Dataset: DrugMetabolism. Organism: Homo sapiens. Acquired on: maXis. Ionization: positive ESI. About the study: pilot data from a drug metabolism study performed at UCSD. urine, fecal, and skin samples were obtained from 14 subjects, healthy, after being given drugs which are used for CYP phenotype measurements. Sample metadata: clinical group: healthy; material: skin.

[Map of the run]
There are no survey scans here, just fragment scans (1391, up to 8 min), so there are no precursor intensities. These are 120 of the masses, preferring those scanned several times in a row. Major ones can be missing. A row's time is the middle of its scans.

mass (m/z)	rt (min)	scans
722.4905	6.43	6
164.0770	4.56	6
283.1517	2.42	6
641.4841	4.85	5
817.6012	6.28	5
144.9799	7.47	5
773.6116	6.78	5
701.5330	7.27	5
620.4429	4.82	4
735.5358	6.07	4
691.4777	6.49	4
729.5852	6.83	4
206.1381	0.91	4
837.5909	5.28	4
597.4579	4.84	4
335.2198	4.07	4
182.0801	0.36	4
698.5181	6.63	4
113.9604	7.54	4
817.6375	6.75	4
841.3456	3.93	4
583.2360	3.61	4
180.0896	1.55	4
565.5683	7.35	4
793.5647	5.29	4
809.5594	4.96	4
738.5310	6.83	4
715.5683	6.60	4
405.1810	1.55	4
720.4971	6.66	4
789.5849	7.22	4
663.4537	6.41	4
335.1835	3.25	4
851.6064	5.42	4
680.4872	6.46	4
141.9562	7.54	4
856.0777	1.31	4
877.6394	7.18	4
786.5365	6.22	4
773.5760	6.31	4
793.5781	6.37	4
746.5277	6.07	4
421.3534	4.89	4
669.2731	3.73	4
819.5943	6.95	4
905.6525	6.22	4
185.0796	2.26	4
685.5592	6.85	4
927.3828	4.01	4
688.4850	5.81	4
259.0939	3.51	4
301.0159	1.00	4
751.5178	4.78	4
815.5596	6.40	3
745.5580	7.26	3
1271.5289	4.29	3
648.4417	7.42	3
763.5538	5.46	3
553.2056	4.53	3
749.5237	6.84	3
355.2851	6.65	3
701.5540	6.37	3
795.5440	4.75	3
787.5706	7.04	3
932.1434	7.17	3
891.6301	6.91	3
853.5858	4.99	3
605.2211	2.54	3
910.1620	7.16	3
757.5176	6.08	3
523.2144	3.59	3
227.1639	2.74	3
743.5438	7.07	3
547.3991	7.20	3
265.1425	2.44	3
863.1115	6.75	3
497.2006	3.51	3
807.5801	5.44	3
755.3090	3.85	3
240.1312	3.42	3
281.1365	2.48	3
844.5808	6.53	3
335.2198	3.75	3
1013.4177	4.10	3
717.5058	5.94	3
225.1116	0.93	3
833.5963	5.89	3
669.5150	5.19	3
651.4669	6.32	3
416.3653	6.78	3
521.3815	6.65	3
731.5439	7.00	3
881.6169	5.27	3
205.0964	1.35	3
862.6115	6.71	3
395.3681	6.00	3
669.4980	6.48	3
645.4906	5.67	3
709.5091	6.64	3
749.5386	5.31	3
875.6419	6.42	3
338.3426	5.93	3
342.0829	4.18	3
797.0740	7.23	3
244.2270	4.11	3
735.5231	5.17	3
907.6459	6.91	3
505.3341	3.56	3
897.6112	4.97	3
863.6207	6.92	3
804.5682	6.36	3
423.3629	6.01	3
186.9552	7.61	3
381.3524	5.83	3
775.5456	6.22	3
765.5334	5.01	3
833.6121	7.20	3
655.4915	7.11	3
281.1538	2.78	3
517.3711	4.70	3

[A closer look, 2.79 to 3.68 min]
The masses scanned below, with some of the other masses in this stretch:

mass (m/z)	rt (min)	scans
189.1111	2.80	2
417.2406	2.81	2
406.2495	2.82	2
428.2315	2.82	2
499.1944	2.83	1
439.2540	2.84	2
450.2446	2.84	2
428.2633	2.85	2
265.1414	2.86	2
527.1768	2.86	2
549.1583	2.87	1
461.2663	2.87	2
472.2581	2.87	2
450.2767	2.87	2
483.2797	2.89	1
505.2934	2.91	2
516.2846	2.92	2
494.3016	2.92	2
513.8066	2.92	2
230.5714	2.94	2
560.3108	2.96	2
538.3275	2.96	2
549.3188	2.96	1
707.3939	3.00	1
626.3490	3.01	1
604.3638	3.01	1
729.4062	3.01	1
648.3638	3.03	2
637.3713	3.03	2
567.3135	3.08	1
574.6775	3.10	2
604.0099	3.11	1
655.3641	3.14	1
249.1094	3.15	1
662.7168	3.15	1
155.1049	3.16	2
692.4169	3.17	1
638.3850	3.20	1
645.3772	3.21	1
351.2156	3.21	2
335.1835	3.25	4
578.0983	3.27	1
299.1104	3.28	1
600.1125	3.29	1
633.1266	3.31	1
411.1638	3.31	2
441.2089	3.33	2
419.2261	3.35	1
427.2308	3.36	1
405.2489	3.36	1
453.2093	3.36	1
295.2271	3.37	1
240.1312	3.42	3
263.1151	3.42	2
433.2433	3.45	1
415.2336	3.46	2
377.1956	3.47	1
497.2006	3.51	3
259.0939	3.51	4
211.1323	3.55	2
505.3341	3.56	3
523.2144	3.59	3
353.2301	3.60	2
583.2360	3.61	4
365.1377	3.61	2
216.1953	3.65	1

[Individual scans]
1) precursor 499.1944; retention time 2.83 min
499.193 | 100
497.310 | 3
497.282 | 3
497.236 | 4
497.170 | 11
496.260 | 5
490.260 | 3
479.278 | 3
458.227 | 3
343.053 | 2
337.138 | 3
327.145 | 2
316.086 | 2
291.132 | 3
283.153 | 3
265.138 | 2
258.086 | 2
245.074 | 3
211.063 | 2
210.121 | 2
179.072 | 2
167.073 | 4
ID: Best ion formula, uncertain: C25H32NaO9+. This ion alone may not settle the call.

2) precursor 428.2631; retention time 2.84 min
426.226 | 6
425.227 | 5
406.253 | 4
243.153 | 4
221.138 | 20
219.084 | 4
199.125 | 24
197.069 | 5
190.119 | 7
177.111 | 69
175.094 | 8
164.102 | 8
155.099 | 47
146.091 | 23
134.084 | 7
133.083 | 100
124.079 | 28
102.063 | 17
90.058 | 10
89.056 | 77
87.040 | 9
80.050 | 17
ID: Best ion formula, uncertain: C22H38NO7+. The call may need more than this one scan. Some main peaks are unassigned, so the spectrum may be mixed.

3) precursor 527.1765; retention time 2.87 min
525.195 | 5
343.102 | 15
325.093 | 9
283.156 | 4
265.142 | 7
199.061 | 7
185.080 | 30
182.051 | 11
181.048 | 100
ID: [M+H]+ of C24H30O13; a weak lead is COc1cc(C(=O)OCC2OC(Oc3cc(OC)c(OC)c(OC)c3)C(O)C(O)C2O)cc(OC)c1O or something close to it. (p = 0.53). Likely class: Tannins.
Annotated peaks:
343.102 C15H19O9+
325.093 C15H17O8+
265.142 C15H21O4+
199.061 C9H11O5+
185.080 C9H13O4+
181.048 C9H9O4+
Structure candidates for C24H30O13 [M+H]+, most likely first:
COc1cc(C(=O)OCC2OC(Oc3cc(OC)c(OC)c(OC)c3)C(O)C(O)C2O)cc(OC)c1O, p=0.12
COc1cc(OC)c(OC2OC(COC(=O)c3cc(OC)c(O)c(OC)c3)C(O)C(O)C2O)c(OC)c1 (in silico), p=0.04
other, p=0.84

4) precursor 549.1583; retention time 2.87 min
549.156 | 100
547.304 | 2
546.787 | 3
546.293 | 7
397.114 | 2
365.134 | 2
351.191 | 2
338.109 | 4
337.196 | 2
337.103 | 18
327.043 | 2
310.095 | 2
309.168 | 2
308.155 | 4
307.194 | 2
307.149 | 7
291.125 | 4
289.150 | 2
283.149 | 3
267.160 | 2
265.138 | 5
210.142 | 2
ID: Elutes with scan 3, and together they fit one molecule, C24H30O13, as [M+H]+ there and [M+Na]+ here. So this ion is probably C24H30NaO13+.
Annotated peaks:
549.156 C24H30NaO13+ precursor
397.114 C18H21O10+
337.103 C18H18NaO5+
327.043 C15H12NaO7+
307.149 C15H24NaO5+
267.160 C15H23O4+
265.138 C13H22NaO4+

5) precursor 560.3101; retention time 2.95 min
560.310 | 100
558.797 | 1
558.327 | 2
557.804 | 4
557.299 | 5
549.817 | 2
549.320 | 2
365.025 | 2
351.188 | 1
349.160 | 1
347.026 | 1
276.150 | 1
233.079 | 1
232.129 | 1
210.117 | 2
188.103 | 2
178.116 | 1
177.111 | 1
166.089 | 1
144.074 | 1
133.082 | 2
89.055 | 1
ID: Best ion formula, uncertain: C27H46NO11+. A better scan would help confirm this.

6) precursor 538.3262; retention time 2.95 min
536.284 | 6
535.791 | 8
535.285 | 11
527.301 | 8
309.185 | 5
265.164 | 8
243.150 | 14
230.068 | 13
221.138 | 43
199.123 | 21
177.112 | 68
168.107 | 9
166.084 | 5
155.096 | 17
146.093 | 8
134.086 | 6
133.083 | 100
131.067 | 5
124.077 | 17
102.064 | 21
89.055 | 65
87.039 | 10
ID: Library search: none. Formula: undetermined. Small ions: 124.077 C7H10NO+, 102.064 C3H8N3O+.

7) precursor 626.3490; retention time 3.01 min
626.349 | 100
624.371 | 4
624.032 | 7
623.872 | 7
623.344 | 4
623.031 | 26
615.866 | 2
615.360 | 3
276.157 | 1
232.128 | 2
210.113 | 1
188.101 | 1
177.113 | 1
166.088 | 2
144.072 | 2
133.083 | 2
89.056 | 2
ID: Best ion formula, uncertain: C32H52NO11+. A better scan would help confirm this.

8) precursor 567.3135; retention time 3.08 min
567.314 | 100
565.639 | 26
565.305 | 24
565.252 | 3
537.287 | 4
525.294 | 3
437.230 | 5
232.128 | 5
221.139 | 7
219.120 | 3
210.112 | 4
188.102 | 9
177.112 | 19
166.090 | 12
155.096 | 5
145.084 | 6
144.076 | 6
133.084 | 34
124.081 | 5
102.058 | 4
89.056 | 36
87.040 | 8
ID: Best ion formula, uncertain: C25H52NaO10S+. The call may need more than this one scan.

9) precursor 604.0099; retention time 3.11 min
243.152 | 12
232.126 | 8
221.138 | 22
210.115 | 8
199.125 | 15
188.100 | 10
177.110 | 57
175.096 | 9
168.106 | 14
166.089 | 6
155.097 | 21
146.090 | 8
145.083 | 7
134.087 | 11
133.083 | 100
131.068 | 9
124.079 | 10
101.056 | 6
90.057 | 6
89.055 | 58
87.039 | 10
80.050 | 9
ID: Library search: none. Formula: undetermined. Small ions: 146.090 C5H12N3O2+, 80.050 C5H6N+.

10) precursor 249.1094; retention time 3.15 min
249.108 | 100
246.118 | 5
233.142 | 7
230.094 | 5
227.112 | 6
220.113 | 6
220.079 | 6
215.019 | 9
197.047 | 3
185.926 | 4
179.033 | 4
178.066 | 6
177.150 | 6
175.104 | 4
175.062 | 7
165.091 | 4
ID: Best ion formula, uncertain: C12H18NaO4+. This ion alone may not settle the call.

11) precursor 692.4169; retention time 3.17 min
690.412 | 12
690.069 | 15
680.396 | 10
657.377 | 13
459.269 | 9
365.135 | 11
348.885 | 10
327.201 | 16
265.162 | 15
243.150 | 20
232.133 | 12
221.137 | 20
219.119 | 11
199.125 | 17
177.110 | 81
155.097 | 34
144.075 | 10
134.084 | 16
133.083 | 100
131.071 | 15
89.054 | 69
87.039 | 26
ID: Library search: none. Formula: undetermined. Losses from the precursor: H2O + NH3 to 657.377.

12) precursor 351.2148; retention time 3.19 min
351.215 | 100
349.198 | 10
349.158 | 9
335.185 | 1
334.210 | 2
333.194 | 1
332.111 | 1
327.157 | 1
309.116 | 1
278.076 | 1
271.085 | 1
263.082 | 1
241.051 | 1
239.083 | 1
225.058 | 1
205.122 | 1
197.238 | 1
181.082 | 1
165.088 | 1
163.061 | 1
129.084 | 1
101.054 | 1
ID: Best ion formula, uncertain: C18H32NaO5+. A better scan would help confirm this.

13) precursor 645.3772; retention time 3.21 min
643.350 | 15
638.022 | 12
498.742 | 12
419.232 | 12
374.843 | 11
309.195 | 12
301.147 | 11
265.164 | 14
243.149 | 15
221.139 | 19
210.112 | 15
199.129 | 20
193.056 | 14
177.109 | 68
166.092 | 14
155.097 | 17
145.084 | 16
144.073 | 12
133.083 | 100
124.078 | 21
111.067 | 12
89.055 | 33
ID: Best ion formula, uncertain: C33H57O12+. A better scan would help confirm this. Some main peaks are unassigned, so the spectrum may be mixed.

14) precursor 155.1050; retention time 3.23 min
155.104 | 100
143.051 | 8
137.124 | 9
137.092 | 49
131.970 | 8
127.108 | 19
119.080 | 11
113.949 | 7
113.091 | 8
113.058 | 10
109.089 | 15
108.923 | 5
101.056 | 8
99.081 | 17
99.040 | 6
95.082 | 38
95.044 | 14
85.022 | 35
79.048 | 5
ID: The ion is C9H15O2+. A better scan would help confirm this.

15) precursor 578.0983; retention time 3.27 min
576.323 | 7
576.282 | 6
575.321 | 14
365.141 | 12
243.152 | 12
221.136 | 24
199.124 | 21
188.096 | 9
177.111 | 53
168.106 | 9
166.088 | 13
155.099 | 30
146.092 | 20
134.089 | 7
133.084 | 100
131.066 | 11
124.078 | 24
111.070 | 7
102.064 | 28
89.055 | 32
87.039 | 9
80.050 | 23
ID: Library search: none. Formula: undetermined. Small ions: 102.064 C3H8N3O+, 80.050 C5H6N+.

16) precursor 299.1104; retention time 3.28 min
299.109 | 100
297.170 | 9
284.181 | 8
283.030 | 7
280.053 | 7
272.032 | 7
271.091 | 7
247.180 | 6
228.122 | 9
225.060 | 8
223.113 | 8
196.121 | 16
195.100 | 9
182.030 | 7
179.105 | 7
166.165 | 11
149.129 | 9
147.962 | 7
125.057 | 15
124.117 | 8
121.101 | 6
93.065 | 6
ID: The ion is C12H20NaO7+. This ion alone may not settle the call.

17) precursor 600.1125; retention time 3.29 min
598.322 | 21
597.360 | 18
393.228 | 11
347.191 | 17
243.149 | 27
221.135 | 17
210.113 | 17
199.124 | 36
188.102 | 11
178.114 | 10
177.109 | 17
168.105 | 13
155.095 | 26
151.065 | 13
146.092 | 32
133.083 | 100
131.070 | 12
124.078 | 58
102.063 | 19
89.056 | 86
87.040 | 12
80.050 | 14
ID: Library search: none. Formula: undetermined. Small ions: 80.050 C5H6N+.

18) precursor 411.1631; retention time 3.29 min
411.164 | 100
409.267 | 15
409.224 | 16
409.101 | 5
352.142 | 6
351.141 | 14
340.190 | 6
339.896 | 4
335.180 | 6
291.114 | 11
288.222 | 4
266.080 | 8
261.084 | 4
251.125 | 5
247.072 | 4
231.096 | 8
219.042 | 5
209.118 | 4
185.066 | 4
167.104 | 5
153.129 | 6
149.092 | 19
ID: Best ion formula, uncertain: C18H28NaO9+. A better scan would help confirm this.

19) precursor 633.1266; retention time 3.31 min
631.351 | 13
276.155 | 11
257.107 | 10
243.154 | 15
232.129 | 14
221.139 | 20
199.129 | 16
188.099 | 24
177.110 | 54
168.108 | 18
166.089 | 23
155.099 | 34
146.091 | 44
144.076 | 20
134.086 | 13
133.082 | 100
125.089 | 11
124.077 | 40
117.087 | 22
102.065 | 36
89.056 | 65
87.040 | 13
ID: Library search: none. Formula: undetermined. Small ions: 124.077 C7H10NO+.

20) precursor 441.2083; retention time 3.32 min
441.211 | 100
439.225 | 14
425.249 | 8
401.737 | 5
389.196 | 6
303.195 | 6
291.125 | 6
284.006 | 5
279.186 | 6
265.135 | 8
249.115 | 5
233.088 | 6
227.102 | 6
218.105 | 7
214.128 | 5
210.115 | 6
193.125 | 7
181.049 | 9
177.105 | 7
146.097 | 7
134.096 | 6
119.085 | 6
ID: Best ion formula, uncertain: C20H34NaO9+. A better scan would help confirm this.

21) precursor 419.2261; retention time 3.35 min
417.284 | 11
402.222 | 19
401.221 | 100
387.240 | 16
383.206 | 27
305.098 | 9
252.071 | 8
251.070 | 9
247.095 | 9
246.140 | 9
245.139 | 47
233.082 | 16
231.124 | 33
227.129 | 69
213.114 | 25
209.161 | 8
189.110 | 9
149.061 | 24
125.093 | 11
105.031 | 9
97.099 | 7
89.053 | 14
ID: Best ion formula, uncertain: C20H35O9+. A better scan would help confirm this.

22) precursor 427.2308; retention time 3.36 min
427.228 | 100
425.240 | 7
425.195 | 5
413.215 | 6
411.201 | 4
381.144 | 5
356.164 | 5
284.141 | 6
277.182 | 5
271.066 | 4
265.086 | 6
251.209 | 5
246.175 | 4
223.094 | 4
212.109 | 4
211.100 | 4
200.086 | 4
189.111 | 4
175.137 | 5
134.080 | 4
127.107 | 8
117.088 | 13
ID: The ion is C20H36NaO8+. This ion alone may not settle the call.

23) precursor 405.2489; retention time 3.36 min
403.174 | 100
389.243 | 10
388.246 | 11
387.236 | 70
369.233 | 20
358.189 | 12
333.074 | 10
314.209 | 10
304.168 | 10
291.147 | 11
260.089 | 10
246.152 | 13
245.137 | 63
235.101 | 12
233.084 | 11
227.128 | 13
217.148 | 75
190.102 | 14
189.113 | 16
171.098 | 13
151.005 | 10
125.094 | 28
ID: The ion is C20H37O8+. A better scan would help confirm this.

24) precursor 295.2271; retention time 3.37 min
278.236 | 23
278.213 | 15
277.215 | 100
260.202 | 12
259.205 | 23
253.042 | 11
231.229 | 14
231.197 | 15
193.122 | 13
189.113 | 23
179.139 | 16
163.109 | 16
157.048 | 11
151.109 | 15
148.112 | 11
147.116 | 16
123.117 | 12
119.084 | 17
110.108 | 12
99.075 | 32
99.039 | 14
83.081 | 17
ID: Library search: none. Formula: undetermined. Losses from the precursor: H2O to 277.215, 2 H2O to 259.205. Small ions: 147.116 C11H15+, 123.117 C9H15+.

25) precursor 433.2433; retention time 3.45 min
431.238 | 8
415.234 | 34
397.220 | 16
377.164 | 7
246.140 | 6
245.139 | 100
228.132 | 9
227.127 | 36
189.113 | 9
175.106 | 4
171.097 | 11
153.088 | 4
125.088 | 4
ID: Best ion formula, uncertain: C21H37O9+.
Annotated peaks:
415.234 C21H35O8+
397.220 C21H33O7+
245.139 C12H21O5+
227.127 C12H19O4+
189.113 C9H17O4+

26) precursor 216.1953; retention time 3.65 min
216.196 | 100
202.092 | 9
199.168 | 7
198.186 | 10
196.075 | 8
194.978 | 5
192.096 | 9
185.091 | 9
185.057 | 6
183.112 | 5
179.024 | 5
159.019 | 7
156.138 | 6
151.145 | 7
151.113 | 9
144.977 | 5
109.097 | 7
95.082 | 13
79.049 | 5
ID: Best ion formula, uncertain: C12H26NO2+.

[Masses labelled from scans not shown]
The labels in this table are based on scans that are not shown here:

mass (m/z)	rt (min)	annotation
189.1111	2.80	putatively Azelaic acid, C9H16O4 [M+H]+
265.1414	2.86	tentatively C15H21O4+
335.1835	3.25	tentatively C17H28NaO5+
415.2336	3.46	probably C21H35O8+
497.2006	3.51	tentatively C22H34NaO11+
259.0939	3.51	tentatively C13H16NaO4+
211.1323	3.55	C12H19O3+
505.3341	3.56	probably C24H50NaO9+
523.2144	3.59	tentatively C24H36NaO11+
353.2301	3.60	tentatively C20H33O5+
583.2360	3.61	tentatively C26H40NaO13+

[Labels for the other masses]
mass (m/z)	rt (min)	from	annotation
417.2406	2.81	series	likely a PEG-type polymer or detergent, in a series with steps of C2H4O
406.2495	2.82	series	likely a PEG-type polymer or detergent, in a series with steps of C2H4O
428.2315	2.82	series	likely a PEG-type polymer or detergent, in a series with steps of C2H4O
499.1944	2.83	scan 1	tentatively C25H32NaO9+
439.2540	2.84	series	likely a PEG-type polymer or detergent, in a series with steps of C2H4O
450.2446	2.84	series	likely a PEG-type polymer or detergent, in a series with steps of C2H4O
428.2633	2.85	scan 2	tentatively C22H38NO7+ (the spectrum may be mixed), in a PEG-type series, so probably a contaminant
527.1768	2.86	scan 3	tentatively COc1cc(C(=O)OCC2OC(Oc3cc(OC)c(OC)c(OC)c3)C(O)C(O)C2O)cc(OC)c1O or an isomer, C24H30O13 [M+H]+
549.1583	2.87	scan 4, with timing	probably [M+Na]+ of the molecule that gives 527.1768 (C24H30O13)
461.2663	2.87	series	likely a PEG-type polymer or detergent, in a series with steps of C2H4O
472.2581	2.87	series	likely a PEG-type polymer or detergent, in a series with steps of C2H4O
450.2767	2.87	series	likely a PEG-type polymer or detergent, in a series with steps of C2H4O
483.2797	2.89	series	likely a PEG-type polymer or detergent, in a series with steps of C2H4O
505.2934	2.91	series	likely a PEG-type polymer or detergent, in a series with steps of C2H4O
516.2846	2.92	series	likely a PEG-type polymer or detergent, in a series with steps of C2H4O
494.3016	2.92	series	likely a PEG-type polymer or detergent, in a series with steps of C2H4O
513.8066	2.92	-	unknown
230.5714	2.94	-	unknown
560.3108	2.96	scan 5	tentatively C27H46NO11+, in a PEG-type series, so probably a contaminant
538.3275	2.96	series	likely a PEG-type polymer or detergent, in a series with steps of C2H4O
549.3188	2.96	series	likely a PEG-type polymer or detergent, in a series with steps of C2H4O
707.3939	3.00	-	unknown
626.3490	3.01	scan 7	tentatively C32H52NO11+, in a PEG-type series, so probably a contaminant
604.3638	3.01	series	likely a PEG-type polymer or detergent, in a series with steps of C2H4O
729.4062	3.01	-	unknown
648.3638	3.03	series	likely a PEG-type polymer or detergent, in a series with steps of C2H4O
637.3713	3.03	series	likely a PEG-type polymer or detergent, in a series with steps of C2H4O
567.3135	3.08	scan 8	tentatively C25H52NaO10S+
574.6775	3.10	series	likely a PEG-type polymer or detergent, in a series with steps of C2H4O
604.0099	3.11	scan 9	unknown
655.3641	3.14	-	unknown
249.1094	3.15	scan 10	tentatively C12H18NaO4+
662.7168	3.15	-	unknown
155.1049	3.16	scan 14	probably C9H15O2+
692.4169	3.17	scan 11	unknown
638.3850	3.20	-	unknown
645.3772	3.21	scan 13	tentatively C33H57O12+ (the spectrum may be mixed)
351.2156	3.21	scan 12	tentatively C18H32NaO5+
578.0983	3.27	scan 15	unknown
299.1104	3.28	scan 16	probably C12H20NaO7+
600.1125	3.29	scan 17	unknown
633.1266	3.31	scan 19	unknown
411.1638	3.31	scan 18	tentatively C18H28NaO9+
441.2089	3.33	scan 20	tentatively C20H34NaO9+
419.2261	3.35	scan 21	tentatively C20H35O9+
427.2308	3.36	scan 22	probably C20H36NaO8+
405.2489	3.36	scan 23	probably C20H37O8+
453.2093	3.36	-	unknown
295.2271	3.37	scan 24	unknown
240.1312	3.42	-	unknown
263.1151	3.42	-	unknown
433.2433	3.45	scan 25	tentatively C21H37O9+
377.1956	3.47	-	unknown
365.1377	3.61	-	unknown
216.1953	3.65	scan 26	tentatively C12H26NO2+

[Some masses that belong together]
- At 2.86 min, 2 masses probably come from one molecule, tentatively COc1cc(C(=O)OCC2OC(Oc3cc(OC)c(OC)c(OC)c3)C(O)C(O)C2O)cc(OC)c1O or an isomer (C24H30O13): 527.1768 [M+H]+ and 549.1583 [M+Na]+.